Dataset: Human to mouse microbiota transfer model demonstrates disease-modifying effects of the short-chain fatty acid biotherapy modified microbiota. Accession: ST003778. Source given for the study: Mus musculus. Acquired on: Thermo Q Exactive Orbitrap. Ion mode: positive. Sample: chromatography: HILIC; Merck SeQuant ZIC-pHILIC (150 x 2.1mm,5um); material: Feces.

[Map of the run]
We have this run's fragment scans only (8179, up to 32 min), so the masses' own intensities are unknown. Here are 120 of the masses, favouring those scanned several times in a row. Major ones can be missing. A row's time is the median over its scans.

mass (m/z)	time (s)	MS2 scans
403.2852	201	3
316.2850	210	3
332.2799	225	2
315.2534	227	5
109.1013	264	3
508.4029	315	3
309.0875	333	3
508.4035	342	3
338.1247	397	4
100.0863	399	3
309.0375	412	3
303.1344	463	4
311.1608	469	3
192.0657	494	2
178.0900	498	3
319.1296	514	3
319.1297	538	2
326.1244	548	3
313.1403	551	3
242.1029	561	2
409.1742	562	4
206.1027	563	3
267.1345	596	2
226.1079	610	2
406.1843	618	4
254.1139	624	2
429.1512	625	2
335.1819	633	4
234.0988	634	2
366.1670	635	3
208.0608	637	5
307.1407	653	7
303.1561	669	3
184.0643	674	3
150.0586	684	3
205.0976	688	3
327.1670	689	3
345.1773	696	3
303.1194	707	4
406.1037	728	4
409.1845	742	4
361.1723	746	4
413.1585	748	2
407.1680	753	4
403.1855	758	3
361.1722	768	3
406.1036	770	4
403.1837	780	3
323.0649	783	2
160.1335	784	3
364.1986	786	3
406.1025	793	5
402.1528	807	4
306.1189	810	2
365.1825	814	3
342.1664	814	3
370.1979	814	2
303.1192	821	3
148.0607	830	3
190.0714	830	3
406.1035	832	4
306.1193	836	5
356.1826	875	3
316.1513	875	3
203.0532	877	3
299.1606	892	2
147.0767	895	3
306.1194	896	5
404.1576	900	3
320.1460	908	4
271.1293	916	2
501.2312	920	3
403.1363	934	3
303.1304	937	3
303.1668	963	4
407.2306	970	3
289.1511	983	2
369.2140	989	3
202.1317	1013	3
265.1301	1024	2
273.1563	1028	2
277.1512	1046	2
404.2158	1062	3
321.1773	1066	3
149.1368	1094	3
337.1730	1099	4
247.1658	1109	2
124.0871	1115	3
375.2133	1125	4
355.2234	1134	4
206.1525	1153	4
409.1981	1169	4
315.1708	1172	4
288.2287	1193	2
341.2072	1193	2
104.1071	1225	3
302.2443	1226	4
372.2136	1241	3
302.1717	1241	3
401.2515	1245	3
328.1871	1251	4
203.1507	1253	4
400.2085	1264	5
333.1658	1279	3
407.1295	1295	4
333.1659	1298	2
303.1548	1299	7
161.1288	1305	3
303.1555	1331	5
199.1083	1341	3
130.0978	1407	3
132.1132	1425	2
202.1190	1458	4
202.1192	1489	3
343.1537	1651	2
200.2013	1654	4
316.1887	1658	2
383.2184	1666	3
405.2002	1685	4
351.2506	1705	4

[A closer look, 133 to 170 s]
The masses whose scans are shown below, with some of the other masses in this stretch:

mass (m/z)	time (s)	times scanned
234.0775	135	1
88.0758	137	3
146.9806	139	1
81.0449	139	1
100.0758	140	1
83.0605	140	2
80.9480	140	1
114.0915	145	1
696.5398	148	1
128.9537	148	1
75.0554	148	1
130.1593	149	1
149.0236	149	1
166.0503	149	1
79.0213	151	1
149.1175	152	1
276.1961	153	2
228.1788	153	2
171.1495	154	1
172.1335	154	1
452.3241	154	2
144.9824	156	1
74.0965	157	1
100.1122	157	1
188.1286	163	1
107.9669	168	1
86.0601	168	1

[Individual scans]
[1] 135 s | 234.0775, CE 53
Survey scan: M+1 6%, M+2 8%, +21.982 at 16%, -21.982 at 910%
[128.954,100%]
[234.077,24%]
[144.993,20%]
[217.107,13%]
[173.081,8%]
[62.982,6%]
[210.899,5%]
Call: Best ion formula, uncertain: C7H17NNaO4S+. Some main peaks are unassigned, so the spectrum may be mixed.

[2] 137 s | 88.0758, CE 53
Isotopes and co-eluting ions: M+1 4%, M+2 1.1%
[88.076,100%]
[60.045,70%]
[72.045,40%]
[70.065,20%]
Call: Likely formula C4H9NO ([M+H]+, ion C4H10NO+). A better scan would help confirm this.
Fragment ions: 60.045 C2H6NO+; 70.065 C4H8N+; 72.045 C3H6NO+; 88.076 C4H10NO+ (precursor)
Chance of each structure for C4H9NO [M+H]+: N-ethylacetamide, CCNC(C)=O 0.40; Butyramide, CCCC(N)=O 0.08; other 0.52

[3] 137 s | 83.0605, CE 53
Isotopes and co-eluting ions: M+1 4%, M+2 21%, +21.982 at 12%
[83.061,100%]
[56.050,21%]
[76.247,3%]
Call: Likely formula C4H6N2 ([M+H]+, ion C4H7N2+). A better scan would help confirm this.
Fragment ions: 56.050 C3H6N+; 83.061 C4H7N2+ (precursor)
Chance of each structure for C4H6N2 [M+H]+: Fomepizole, Cc1cn[nH]c1 0.31; 4-methylimidazole, Cc1cnc[nH]1 0.04; 1-Methylimidazole, Cn1ccnc1 0.03; other 0.62

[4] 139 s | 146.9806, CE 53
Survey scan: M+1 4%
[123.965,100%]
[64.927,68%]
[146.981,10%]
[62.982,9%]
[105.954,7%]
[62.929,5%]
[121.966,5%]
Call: Likely inorganic or metal-containing ion.

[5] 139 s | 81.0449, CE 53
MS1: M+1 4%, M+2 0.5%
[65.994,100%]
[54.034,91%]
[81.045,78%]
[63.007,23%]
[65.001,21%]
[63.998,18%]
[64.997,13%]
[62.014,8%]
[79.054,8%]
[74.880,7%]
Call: Likely formula C4H4N2 ([M+H]+, ion C4H5N2+).

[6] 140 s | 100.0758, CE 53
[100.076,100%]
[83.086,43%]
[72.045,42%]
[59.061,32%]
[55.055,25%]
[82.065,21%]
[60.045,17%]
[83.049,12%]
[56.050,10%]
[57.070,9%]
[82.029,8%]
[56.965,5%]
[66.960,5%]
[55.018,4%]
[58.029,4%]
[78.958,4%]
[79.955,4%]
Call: Likely formula C5H9NO ([M+H]+, ion C5H10NO+). The spectrum may be mixed.
Fragment ions: 55.018 C3H3O+; 55.055 C4H7+; 56.050 C3H6N+; 57.070 C4H9+; 58.029 C2H4NO+; 60.045 C2H6NO+; 72.045 C3H6NO+; 82.065 C5H8N+; 83.049 C5H7O+; 100.076 C5H10NO+ (precursor)

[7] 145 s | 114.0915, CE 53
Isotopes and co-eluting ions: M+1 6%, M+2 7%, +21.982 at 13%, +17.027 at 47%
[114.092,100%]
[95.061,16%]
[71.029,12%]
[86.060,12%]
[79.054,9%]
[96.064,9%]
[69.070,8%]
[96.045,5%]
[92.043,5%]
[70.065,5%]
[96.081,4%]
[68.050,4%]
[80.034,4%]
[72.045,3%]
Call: Ion formula C6H12NO+; adduct and structure open.

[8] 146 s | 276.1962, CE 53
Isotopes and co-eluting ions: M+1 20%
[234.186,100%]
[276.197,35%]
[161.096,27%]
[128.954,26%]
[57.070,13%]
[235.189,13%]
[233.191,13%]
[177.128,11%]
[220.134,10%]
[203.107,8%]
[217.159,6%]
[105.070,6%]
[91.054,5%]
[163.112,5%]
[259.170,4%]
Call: Likely formula C17H25NO2 ([M+H]+, ion C17H26NO2+).
Fragment ions: 57.070 C4H9+; 91.054 C7H7+; 105.070 C8H9+; 161.096 C11H13O+; 163.112 C11H15O+; 177.128 C12H17O+; 203.107 C13H15O2+; 217.159 C15H21O+; 220.134 C13H18NO2+; 233.191 C16H25O+; 234.186 C15H24NO+; 259.170 C17H23O2+; 276.197 C17H26NO2+ (precursor)

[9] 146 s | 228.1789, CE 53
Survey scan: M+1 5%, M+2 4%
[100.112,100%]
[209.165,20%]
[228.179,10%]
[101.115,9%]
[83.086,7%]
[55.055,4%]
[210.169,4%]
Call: [M+H]+ of C12H22N2O2; best candidate, uncertain: 1,8-diazacyclotetradecane-2,7-dione, O=C1CCCCC(=O)NCCCCCCN1. What was isolated is the M+1 isotope of that ion.

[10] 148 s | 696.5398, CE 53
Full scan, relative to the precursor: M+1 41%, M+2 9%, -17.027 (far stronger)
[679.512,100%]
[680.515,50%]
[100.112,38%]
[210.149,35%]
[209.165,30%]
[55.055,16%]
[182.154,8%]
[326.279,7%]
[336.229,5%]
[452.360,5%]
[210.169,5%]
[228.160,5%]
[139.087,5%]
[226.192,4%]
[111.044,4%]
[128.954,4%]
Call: Tentatively O=C1CCCCC(=O)NCCCCCCNC(=O)CCCCC(=O)NCCCCCCNC(=O)CCCCC(=O)NCCCCCCN1 or a related isomer (C36H66N6O6, [M+NH4]+).
Fragment ions: 55.055 C4H7+; 100.112 C6H14N+; 111.044 C6H7O2+; 139.087 C7H11N2O+; 182.154 C11H20NO+; 209.165 C12H21N2O+; 210.149 C12H20NO2+; 226.192 C12H24N3O+; 228.160 C12H22NO3+; 336.229 C18H30N3O3+; 452.360 C24H46N5O3+; 679.512 C36H67N6O6+
Chance of each structure for C36H66N6O6 [M+NH4]+: O=C1CCCCC(=O)NCCCCCCNC(=O)CCCCC(=O)NCCCCCCNC(=O)CCCCC(=O)NCCCCCCN1 0.35; other 0.65

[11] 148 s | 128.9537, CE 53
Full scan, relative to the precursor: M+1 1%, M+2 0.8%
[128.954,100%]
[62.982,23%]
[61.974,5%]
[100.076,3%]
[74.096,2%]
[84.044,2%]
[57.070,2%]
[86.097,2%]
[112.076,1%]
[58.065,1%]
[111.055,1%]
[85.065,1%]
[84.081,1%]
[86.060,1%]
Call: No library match. No formula scored well.

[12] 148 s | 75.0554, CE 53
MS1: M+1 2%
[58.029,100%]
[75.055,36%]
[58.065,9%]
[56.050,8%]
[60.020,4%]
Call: Likely formula C2H6N2O ([M+H]+, ion C2H7N2O+).
Fragment ions: 58.029 C2H4NO+; 75.055 C2H7N2O+ (precursor)
Chance of each structure for C2H6N2O [M+H]+: Acethydrazide, CC(=O)NN 0.16; Glycinamide, NCC(N)=O 0.05; Methylurea, CNC(N)=O 0.04; other 0.75

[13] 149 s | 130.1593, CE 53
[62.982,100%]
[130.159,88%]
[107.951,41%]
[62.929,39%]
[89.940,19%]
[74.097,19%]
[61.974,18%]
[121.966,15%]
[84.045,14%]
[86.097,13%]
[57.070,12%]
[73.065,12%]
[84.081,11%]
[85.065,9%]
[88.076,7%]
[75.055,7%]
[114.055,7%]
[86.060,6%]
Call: Best ion formula, uncertain: C8H20N+. The spectrum may be mixed.

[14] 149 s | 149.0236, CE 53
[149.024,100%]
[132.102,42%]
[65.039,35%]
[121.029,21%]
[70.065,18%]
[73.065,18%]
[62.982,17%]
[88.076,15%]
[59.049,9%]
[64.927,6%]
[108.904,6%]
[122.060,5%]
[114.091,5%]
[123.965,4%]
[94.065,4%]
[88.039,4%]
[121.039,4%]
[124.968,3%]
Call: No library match. No formula scored well. Losses from the precursor: CO to 121.029. Fragments with one fitting formula: 88.039 C3H6NO2+, 70.065 C4H8N+. The spectrum may be mixed.

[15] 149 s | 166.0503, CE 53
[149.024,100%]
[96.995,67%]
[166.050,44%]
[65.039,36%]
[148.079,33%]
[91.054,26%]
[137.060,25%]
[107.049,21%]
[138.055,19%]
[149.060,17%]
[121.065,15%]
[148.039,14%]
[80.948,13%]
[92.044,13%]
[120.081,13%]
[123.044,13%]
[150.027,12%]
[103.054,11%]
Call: Likely formula C8H7NO3 ([M+H]+, ion C8H8NO3+). The spectrum may be mixed.
Fragment ions: 65.039 C5H5+; 91.054 C7H7+; 107.049 C7H7O+; 123.044 C7H7O2+; 138.055 C7H8NO2+; 148.039 C8H6NO2+; 149.024 C8H5O3+; 166.050 C8H8NO3+ (precursor)

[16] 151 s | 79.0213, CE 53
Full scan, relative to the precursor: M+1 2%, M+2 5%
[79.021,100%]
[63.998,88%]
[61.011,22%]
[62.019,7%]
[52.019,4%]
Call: Likely Dimethyl sulfoxide, C[S+](C)[O-] or a close isomer (C2H6OS, [M+H]+).
Fragment ions: 61.011 C2H5S+; 79.021 C2H7OS+ (precursor)
Chance of each structure for C2H6OS [M+H]+: Dimethyl sulfoxide, C[S+](C)[O-] 0.39; other 0.61

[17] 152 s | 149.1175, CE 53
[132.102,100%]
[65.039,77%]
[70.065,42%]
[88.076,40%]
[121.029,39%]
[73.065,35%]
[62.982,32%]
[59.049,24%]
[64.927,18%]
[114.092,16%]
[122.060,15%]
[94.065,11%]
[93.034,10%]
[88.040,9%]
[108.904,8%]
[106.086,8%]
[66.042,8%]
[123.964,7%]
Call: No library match. No formula scored well. Fragments with one fitting formula: 106.086 C4H12NO2+, 88.076 C4H10NO+, 73.065 C4H9O+, 70.065 C4H8N+, 59.049 C3H7O+. The spectrum may be mixed.

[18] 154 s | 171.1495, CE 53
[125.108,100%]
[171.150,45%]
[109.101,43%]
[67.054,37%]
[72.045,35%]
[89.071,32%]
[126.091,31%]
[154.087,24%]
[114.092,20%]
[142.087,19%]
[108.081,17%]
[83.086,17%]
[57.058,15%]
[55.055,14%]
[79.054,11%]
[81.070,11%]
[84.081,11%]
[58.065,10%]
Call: Likely formula C9H18N2O ([M+H]+, ion C9H19N2O+). The spectrum may be mixed.
Fragment ions: 55.055 C4H7+; 58.065 C3H8N+; 67.054 C5H7+; 72.045 C3H6NO+; 79.054 C6H7+; 81.070 C6H9+; 83.086 C6H11+; 84.081 C5H10N+; 89.071 C3H9N2O+; 108.081 C7H10N+; 109.101 C8H13+; 114.092 C6H12NO+; 125.108 C7H13N2+; 126.091 C7H12NO+; 171.150 C9H19N2O+ (precursor)
Chance of each structure: 7,8-diaminononanoic acid, CC(N)C(N)CCCCCC(=O)O as [M+H-H2O]+ 0.09; 3-Cyclohexyl-1,1-dimethylurea, CN(C)C(=O)NC1CCCCC1 as [M+H]+ 0.03; other 0.88

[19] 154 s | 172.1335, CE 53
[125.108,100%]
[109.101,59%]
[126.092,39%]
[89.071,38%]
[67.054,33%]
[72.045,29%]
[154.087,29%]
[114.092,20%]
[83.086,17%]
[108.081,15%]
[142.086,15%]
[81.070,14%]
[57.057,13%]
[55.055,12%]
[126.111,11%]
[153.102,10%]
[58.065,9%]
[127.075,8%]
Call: Likely formula C9H17NO2 ([M+H]+, ion C9H18NO2+). The spectrum may be mixed.
Fragment ions: 55.055 C4H7+; 58.065 C3H8N+; 67.054 C5H7+; 72.045 C3H6NO+; 81.070 C6H9+; 83.086 C6H11+; 108.081 C7H10N+; 109.101 C8H13+; 114.092 C6H12NO+; 126.092 C7H12NO+; 127.075 C7H11O2+; 142.086 C7H12NO2+

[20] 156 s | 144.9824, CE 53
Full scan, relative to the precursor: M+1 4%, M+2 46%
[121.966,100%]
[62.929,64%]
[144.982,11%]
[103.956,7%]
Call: Likely inorganic or metal-containing ion.

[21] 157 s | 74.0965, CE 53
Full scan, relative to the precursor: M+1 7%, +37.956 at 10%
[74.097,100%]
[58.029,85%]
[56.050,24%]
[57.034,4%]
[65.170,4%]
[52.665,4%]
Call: Best ion formula, uncertain: C4H12N+.

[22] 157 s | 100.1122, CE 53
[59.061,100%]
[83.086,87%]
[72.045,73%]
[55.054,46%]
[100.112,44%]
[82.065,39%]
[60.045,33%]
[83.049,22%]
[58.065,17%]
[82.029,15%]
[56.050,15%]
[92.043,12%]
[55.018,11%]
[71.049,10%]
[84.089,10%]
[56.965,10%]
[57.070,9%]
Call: Ion formula C6H14N+; adduct and structure open. Possibly formed in the source. The spectrum may be mixed.

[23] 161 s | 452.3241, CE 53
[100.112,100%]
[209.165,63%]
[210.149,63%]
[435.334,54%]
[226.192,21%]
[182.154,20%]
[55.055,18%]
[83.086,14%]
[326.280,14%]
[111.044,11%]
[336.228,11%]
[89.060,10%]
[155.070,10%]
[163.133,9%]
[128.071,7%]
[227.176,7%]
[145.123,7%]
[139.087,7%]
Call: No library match. Candidate ion formulas, none certain: C23H42N5O4+ 0.36. Fragments with one fitting formula: 163.133 C8H19O3+, 155.070 C8H11O3+, 145.123 C8H17O2+, 139.087 C7H11N2O+, 128.071 C6H10NO2+, 111.044 C6H7O2+, 100.112 C6H14N+, 89.060 C4H9O2+, 83.086 C6H11+, 55.055 C4H7+.

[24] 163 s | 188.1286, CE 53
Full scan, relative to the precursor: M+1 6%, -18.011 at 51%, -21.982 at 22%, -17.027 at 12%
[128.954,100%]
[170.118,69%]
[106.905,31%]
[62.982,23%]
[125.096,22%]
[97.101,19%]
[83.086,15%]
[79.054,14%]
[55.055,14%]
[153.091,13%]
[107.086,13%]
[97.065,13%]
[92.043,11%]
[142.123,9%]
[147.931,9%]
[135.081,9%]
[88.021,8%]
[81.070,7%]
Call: Ion formula C9H18NO3+; adduct and structure open.
Fragment ions: 55.055 C4H7+; 79.054 C6H7+; 81.070 C6H9+; 83.086 C6H11+; 97.065 C6H9O+; 97.101 C7H13+; 107.086 C8H11+; 125.096 C8H13O+; 135.081 C9H11O+; 142.123 C8H16NO+; 153.091 C9H13O2+; 170.118 C9H16NO2+
Chance of each structure for C9H17NO3 [M+H]+: 9-amino-9-oxononanoic acid, NC(=O)CCCCCCCC(=O)O 0.11; other 0.89

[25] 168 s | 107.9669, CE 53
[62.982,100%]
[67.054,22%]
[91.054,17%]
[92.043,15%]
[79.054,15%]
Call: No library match. No formula scored well.

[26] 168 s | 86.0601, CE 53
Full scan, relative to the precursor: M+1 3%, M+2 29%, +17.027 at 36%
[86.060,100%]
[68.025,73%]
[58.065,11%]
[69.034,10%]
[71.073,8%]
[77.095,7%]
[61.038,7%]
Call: Best ion formula, uncertain: C4H8NO+.

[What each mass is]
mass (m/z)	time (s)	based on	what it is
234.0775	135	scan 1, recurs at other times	tentatively C7H17NNaO4S+ (the spectrum may be mixed) (perhaps background, or a peak's tail)
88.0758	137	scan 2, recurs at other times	probably C4H9NO [M+H]+ (perhaps background, or a peak's tail)
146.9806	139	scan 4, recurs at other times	probably an inorganic or metal-containing ion (perhaps background, or a peak's tail)
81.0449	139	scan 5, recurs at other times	probably C4H4N2 [M+H]+ (perhaps background, or a peak's tail)
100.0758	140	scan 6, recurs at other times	probably C5H9NO [M+H]+ (the spectrum may be mixed) (perhaps background, or a peak's tail)
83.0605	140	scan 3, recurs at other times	probably C4H6N2 [M+H]+ (perhaps background, or a peak's tail)
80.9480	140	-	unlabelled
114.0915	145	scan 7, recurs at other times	probably C6H12NO+ (perhaps background, or a peak's tail)
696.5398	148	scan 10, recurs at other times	tentatively O=C1CCCCC(=O)NCCCCCCNC(=O)CCCCC(=O)NCCCCCCNC(=O)CCCCC(=O)NCCCCCCN1 or an isomer, C36H66N6O6 [M+NH4]+, usually a lab contaminant (perhaps background, or a peak's tail)
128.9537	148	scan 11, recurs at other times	unlabelled (perhaps background, or a peak's tail)
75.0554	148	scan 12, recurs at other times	probably C2H6N2O [M+H]+ (perhaps background, or a peak's tail)
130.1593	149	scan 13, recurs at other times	tentatively C8H20N+ (the spectrum may be mixed) (perhaps background, or a peak's tail)
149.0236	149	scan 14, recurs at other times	unlabelled (perhaps background, or a peak's tail)
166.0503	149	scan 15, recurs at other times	probably C8H7NO3 [M+H]+ (the spectrum may be mixed) (perhaps background, or a peak's tail)
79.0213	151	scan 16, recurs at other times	likely Dimethyl sulfoxide or an isomer, C2H6OS [M+H]+, usually a lab contaminant (perhaps background, or a peak's tail)
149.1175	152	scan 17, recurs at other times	unlabelled (perhaps background, or a peak's tail)
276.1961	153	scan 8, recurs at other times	probably C17H25NO2 [M+H]+ (perhaps background, or a peak's tail)
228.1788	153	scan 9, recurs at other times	perhaps an isotope peak of C12H23N2O2+ (perhaps background, or a peak's tail)
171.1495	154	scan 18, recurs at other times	probably C9H18N2O [M+H]+ (the spectrum may be mixed) (perhaps background, or a peak's tail)
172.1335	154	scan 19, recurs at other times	probably C9H17NO2 [M+H]+ (the spectrum may be mixed) (perhaps background, or a peak's tail)
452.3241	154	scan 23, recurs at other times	unlabelled (perhaps background, or a peak's tail)
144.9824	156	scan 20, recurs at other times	probably an inorganic or metal-containing ion (perhaps background, or a peak's tail)
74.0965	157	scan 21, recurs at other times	tentatively C4H12N+ (perhaps background, or a peak's tail)
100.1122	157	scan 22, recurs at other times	probably C6H14N+ (the spectrum may be mixed) (perhaps background, or a peak's tail)
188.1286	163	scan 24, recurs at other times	C9H18NO3+ (perhaps background, or a peak's tail)
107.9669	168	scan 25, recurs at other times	unlabelled (perhaps background, or a peak's tail)
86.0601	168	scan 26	tentatively C4H8NO+